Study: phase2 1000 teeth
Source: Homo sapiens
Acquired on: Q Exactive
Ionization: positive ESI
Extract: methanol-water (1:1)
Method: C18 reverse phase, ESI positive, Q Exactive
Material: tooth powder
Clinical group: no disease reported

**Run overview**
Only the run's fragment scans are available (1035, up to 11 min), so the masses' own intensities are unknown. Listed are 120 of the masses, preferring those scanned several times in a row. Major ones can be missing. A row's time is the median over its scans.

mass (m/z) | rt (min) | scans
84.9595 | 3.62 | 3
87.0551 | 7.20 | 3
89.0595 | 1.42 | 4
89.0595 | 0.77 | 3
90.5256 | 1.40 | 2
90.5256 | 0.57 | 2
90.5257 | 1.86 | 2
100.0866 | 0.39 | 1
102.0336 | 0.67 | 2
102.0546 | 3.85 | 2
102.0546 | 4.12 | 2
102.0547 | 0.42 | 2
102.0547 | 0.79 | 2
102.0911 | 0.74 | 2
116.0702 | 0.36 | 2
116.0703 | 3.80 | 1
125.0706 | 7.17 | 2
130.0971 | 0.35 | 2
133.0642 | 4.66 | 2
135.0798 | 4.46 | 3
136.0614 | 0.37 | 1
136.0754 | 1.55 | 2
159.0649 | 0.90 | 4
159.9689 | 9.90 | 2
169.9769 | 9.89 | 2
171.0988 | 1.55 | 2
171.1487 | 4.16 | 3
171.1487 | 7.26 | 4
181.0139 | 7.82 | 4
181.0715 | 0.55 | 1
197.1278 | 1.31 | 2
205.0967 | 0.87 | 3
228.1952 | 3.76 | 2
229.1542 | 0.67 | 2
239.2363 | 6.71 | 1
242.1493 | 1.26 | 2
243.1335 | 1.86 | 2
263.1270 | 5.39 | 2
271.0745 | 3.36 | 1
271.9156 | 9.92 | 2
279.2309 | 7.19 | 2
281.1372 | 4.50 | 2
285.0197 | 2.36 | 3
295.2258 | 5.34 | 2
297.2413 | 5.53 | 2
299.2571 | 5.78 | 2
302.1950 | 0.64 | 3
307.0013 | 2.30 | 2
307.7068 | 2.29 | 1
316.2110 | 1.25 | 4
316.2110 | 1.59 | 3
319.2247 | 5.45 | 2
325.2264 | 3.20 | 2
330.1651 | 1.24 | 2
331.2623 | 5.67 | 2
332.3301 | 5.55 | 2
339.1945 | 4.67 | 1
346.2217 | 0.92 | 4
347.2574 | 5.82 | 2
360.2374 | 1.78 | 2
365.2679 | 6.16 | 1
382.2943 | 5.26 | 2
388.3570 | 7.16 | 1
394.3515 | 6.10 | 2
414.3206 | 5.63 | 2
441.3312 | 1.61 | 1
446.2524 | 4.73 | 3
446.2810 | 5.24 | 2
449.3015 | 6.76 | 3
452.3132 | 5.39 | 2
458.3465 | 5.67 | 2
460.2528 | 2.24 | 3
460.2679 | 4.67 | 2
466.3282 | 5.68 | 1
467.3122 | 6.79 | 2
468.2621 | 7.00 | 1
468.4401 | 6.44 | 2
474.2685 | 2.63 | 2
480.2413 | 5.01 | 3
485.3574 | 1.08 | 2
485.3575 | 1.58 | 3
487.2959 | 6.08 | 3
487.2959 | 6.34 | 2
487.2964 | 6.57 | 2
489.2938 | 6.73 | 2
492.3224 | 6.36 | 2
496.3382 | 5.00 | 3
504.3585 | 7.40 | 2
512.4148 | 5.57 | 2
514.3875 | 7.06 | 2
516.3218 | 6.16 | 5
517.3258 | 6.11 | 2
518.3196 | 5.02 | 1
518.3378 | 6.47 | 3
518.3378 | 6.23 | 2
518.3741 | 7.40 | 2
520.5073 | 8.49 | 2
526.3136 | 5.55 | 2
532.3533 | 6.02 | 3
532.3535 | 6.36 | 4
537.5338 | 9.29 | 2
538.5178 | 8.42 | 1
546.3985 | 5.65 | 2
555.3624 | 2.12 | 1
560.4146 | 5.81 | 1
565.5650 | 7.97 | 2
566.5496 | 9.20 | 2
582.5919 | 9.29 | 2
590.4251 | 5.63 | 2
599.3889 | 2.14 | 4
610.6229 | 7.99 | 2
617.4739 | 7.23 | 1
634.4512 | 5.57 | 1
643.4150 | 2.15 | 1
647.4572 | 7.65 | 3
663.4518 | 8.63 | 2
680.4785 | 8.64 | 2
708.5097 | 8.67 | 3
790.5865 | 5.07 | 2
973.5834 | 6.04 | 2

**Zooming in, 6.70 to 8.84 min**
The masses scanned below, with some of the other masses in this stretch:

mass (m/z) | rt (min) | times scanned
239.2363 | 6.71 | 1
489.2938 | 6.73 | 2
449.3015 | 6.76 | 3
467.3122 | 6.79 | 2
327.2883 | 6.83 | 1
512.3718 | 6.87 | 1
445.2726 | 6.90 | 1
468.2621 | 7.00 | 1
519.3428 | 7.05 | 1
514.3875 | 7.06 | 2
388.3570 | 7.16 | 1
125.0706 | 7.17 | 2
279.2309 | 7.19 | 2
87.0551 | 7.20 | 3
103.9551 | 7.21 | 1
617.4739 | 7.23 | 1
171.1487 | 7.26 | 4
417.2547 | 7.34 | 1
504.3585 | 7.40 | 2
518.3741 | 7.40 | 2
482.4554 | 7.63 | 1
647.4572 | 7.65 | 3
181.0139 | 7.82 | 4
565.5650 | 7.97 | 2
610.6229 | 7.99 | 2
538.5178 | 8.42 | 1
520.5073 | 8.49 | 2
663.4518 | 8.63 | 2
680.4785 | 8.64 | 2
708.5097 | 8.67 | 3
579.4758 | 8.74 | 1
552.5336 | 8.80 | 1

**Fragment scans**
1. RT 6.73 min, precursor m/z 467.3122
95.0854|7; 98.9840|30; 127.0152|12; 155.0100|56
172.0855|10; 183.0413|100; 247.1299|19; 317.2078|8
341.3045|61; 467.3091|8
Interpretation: Ion C23H48O7P+, likely [M+H]+ of C23H47O7P; structure open. Class: Glycerophospholipids.
Structure candidates for C23H47O7P [M+H]+, most likely first: CCCCCCCCCCCCCCCCCC(=O)OCC(O)COP(=O)(O)OCC (in silico) (20%); none of these (80%)
Peaks: m/z 95.0854 C7H11+; m/z 98.9840 H4O4P+; m/z 127.0152 C2H8O4P+; m/z 155.0100 C3H8O5P+; m/z 183.0413 C5H12O5P+; m/z 341.3045 C21H41O3+; m/z 467.3091 precursor

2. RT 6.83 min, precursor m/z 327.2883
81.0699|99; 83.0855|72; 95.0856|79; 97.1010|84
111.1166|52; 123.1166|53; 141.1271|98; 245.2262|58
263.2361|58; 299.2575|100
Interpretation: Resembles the [M+H]+ spectrum of FA 18:2 ethyl ester (m/z 309.2788); the precursor differs by +H2O. Ion formula C20H39O3+. Suggests water added: a hydrated form, or a less dehydrated ion of the same compound. The formula is firmer than the structure.
Peaks: m/z 81.0699 C6H9+; m/z 83.0855 C6H11+; m/z 95.0856 C7H11+; m/z 97.1010 C7H13+; m/z 111.1166 C8H15+; m/z 123.1166 C9H15+; m/z 141.1271 C9H17O+; m/z 245.2262 C18H29+; m/z 263.2361 C18H31O+

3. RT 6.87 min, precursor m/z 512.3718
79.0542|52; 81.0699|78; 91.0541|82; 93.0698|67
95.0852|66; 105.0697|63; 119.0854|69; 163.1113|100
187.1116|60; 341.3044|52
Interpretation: Tentative composition C32H50NO4+.
Peaks: m/z 79.0542 C6H7+; m/z 81.0699 C6H9+; m/z 91.0541 C7H7+; m/z 93.0698 C7H9+; m/z 95.0852 C7H11+; m/z 105.0697 C8H9+; m/z 119.0854 C9H11+; m/z 163.1113 C11H15O+; m/z 187.1116 C13H15O+; m/z 341.3044 C21H41O3+

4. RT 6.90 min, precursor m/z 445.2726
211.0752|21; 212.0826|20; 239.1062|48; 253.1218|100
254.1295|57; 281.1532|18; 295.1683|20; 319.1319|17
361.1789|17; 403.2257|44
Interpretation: Tentative composition C30H37O3+.
Peaks: m/z 211.0752 C14H11O2+; m/z 212.0826 C14H12O2+•; m/z 239.1062 C16H15O2+; m/z 253.1218 C17H17O2+; m/z 254.1295 C17H18O2+•; m/z 281.1532 C19H21O2+; m/z 295.1683 C20H23O2+; m/z 319.1319 C21H19O3+; m/z 361.1789 C24H25O3+ (C6H12 lost); m/z 403.2257 C27H31O3+ (C3H6 lost)

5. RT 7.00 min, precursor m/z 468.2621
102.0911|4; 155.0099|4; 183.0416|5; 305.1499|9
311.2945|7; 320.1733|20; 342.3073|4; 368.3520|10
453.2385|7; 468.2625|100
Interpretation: Tentative composition C27H40ClNNaO2+. Another ion of the same compound would help confirm this.
Peaks: m/z 102.0911 C5H12NO+; m/z 183.0416 C10H8NaO2+; m/z 305.1499 C19H22NaO2+; m/z 320.1733 C20H25NaO2+•; m/z 453.2385 C26H37ClNNaO2+•; m/z 468.2625 precursor

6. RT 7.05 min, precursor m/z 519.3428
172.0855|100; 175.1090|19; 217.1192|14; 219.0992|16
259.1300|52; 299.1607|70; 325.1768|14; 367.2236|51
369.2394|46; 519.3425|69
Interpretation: Ion formula C32H48NaO4+; adduct and structure open. Another ion of the same compound would help confirm this.
Peaks: m/z 172.0855 C10H13NaO+•; m/z 175.1090 C10H16NaO+; m/z 217.1192 C12H18NaO2+; m/z 219.0992 C11H16NaO3+; m/z 259.1300 C14H20NaO3+; m/z 299.1607 C17H24NaO3+; m/z 325.1768 C19H26NaO3+; m/z 367.2236 C22H32NaO3+; m/z 369.2394 C22H34NaO3+; m/z 519.3425 precursor

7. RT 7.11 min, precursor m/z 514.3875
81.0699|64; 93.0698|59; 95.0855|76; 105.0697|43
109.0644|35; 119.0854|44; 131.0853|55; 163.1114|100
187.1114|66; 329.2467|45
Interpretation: Ion formula C32H52NO4+; adduct and structure open.
Peaks: m/z 81.0699 C6H9+; m/z 93.0698 C7H9+; m/z 95.0855 C7H11+; m/z 105.0697 C8H9+; m/z 109.0644 C7H9O+; m/z 119.0854 C9H11+; m/z 131.0853 C10H11+; m/z 163.1114 C11H15O+; m/z 187.1114 C13H15O+; m/z 329.2467 C22H33O2+

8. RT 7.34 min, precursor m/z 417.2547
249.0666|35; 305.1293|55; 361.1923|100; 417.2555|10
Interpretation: Ion C25H38O3P+, likely [M+H]+ of C25H37O3P; structure open. Class: Benzene and substituted derivatives.
Structure candidates for C25H37O3P [M+H]+, most likely first: CC(C)(C)c1ccc(OP(C)(=O)Oc2ccc(C(C)(C)C)cc2C(C)(C)C)cc1 (in silico) (8%); Cc1ccc(OP(O)Oc2ccc(C(C)(C)C)cc2C(C)(C)C)c(C(C)(C)C)c1 (5%); Cc1cc(C(C)(C)C)ccc1OP(O)Oc1ccc(C(C)(C)C)cc1C(C)(C)C (4%); none of these (83%)
Peaks: m/z 249.0666 C13H14O3P+; m/z 305.1293 C17H22O3P+; m/z 361.1923 C21H30O3P+ (C4H8 lost); m/z 417.2555 precursor

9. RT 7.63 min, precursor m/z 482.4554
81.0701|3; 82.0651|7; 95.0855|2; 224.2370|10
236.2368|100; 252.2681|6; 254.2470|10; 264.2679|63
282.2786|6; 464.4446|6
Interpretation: ceramide; Cer 30:1;O2; C30H59NO3; [M+H]+. Sum composition; the individual chains are not resolved.
Peaks: m/z 82.0651 C5H8N+; m/z 224.2370 C15H30N+; m/z 236.2368 C16H30N+; m/z 252.2681 C17H34N+; m/z 254.2470 C16H32NO+; m/z 264.2679 C18H34N+; m/z 282.2786 C18H36NO+; m/z 464.4446 C30H58NO2+ (H2O lost)

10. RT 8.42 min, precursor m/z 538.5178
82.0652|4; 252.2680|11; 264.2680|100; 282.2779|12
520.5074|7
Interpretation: ceramide; Cer 18:1;O2/16:0; C34H67NO3; [M+H]+.
Peaks: m/z 252.2680 C17H34N+; m/z 264.2680 C18H34N+; m/z 282.2779 C18H36NO+; m/z 520.5074 C34H66NO2+ (H2O lost)

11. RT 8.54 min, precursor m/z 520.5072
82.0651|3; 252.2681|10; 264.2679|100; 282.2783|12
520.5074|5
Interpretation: Appears at about the same time as scan 10, and the two masses fit one molecule, C34H67NO3, as [M+H]+ there and [M+H-H2O]+ here. That would make the ion C34H66NO2+.
Peaks: m/z 252.2681 C17H34N+; m/z 264.2679 C18H34N+; m/z 282.2783 C18H36NO+; m/z 520.5074 precursor

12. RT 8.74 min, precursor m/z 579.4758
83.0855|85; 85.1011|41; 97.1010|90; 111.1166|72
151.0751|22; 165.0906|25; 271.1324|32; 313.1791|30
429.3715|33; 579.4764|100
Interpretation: Ranked ion formulas (unconfirmed): C39H63O3+, score 0.85. Assuming C39H63O3+: peaks explained: 429.3715 C29H49O2+, 313.1791 C20H25O3+, 271.1324 C17H19O3+, 165.0906 C10H13O2+, 151.0751 C9H11O2+, 111.1166 C8H15+, 97.1010 C7H13+, 85.1011 C6H13+, 83.0855 C6H11+. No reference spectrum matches.

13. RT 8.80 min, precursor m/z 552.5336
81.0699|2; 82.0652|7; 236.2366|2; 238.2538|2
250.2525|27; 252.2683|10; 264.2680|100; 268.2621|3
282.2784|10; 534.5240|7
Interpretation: Lipid: Cer 18:1;O2/17:0 (C35H69NO3, [M+H]+).
Peaks: m/z 82.0652 C5H8N+; m/z 250.2525 C17H32N+; m/z 252.2683 C17H34N+; m/z 264.2680 C18H34N+; m/z 282.2784 C18H36NO+; m/z 534.5240 C35H68NO2+ (H2O lost)

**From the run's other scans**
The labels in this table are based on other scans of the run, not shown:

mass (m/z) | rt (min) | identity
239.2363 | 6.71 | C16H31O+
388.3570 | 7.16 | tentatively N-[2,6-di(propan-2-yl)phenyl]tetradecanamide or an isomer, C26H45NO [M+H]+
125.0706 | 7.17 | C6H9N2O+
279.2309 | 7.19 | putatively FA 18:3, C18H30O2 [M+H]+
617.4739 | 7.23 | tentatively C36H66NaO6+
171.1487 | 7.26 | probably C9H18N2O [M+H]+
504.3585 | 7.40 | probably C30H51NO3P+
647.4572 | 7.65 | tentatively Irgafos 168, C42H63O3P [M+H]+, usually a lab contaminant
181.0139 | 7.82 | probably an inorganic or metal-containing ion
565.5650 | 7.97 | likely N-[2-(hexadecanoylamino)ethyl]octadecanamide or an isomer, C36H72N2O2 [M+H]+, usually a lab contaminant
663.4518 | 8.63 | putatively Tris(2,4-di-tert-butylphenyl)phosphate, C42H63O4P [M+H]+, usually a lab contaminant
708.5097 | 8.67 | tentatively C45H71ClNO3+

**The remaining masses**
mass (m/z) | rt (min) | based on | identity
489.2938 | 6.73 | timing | probably [M+Na]+ of the molecule that gives 467.3122 (C23H47O7P)
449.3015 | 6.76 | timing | probably [M+H-H2O]+ of the molecule that gives 467.3122 (C23H47O7P)
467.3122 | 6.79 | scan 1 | probably C23H47O7P [M+H]+
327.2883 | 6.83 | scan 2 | C20H39O3+
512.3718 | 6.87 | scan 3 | tentatively C32H50NO4+
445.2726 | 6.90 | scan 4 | tentatively C30H37O3+
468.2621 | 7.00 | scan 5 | tentatively C27H40ClNNaO2+
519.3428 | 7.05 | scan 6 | probably C32H48NaO4+
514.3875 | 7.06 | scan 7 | C32H52NO4+
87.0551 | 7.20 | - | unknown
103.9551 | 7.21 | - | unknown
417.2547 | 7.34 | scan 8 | probably C25H37O3P [M+H]+
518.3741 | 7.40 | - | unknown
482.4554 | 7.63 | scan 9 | Cer 30:1;O2, C30H59NO3 [M+H]+
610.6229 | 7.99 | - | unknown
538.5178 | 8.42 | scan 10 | Cer 18:1;O2/16:0, C34H67NO3 [M+H]+
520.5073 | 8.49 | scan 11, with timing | probably [M+H-H2O]+ of the molecule that gives 538.5178 (Cer 18:1;O2/16:0)
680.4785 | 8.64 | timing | probably [M+NH4]+ of the molecule that gives 663.4518 (putatively Tris(2,4-di-tert-butylphenyl)phosphate), usually a lab contaminant
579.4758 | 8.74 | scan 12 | unknown
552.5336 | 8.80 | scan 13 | Cer 18:1;O2/17:0, C35H69NO3 [M+H]+

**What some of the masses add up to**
- At 6.79 min, 3 masses probably come from one molecule, C23H47O7P: 467.3122 [M+H]+, 489.2938 [M+Na]+ and 449.3015 [M+H-H2O]+.
- At 8.42 min, 2 masses probably come from one molecule, Cer 18:1;O2/16:0 (C34H67NO3): 538.5178 [M+H]+ and 520.5073 [M+H-H2O]+.
- At 8.63 min, 2 masses probably come from one molecule, putatively Tris(2,4-di-tert-butylphenyl)phosphate (C42H63O4P), usually a lab contaminant: 663.4518 [M+H]+ and 680.4785 [M+NH4]+.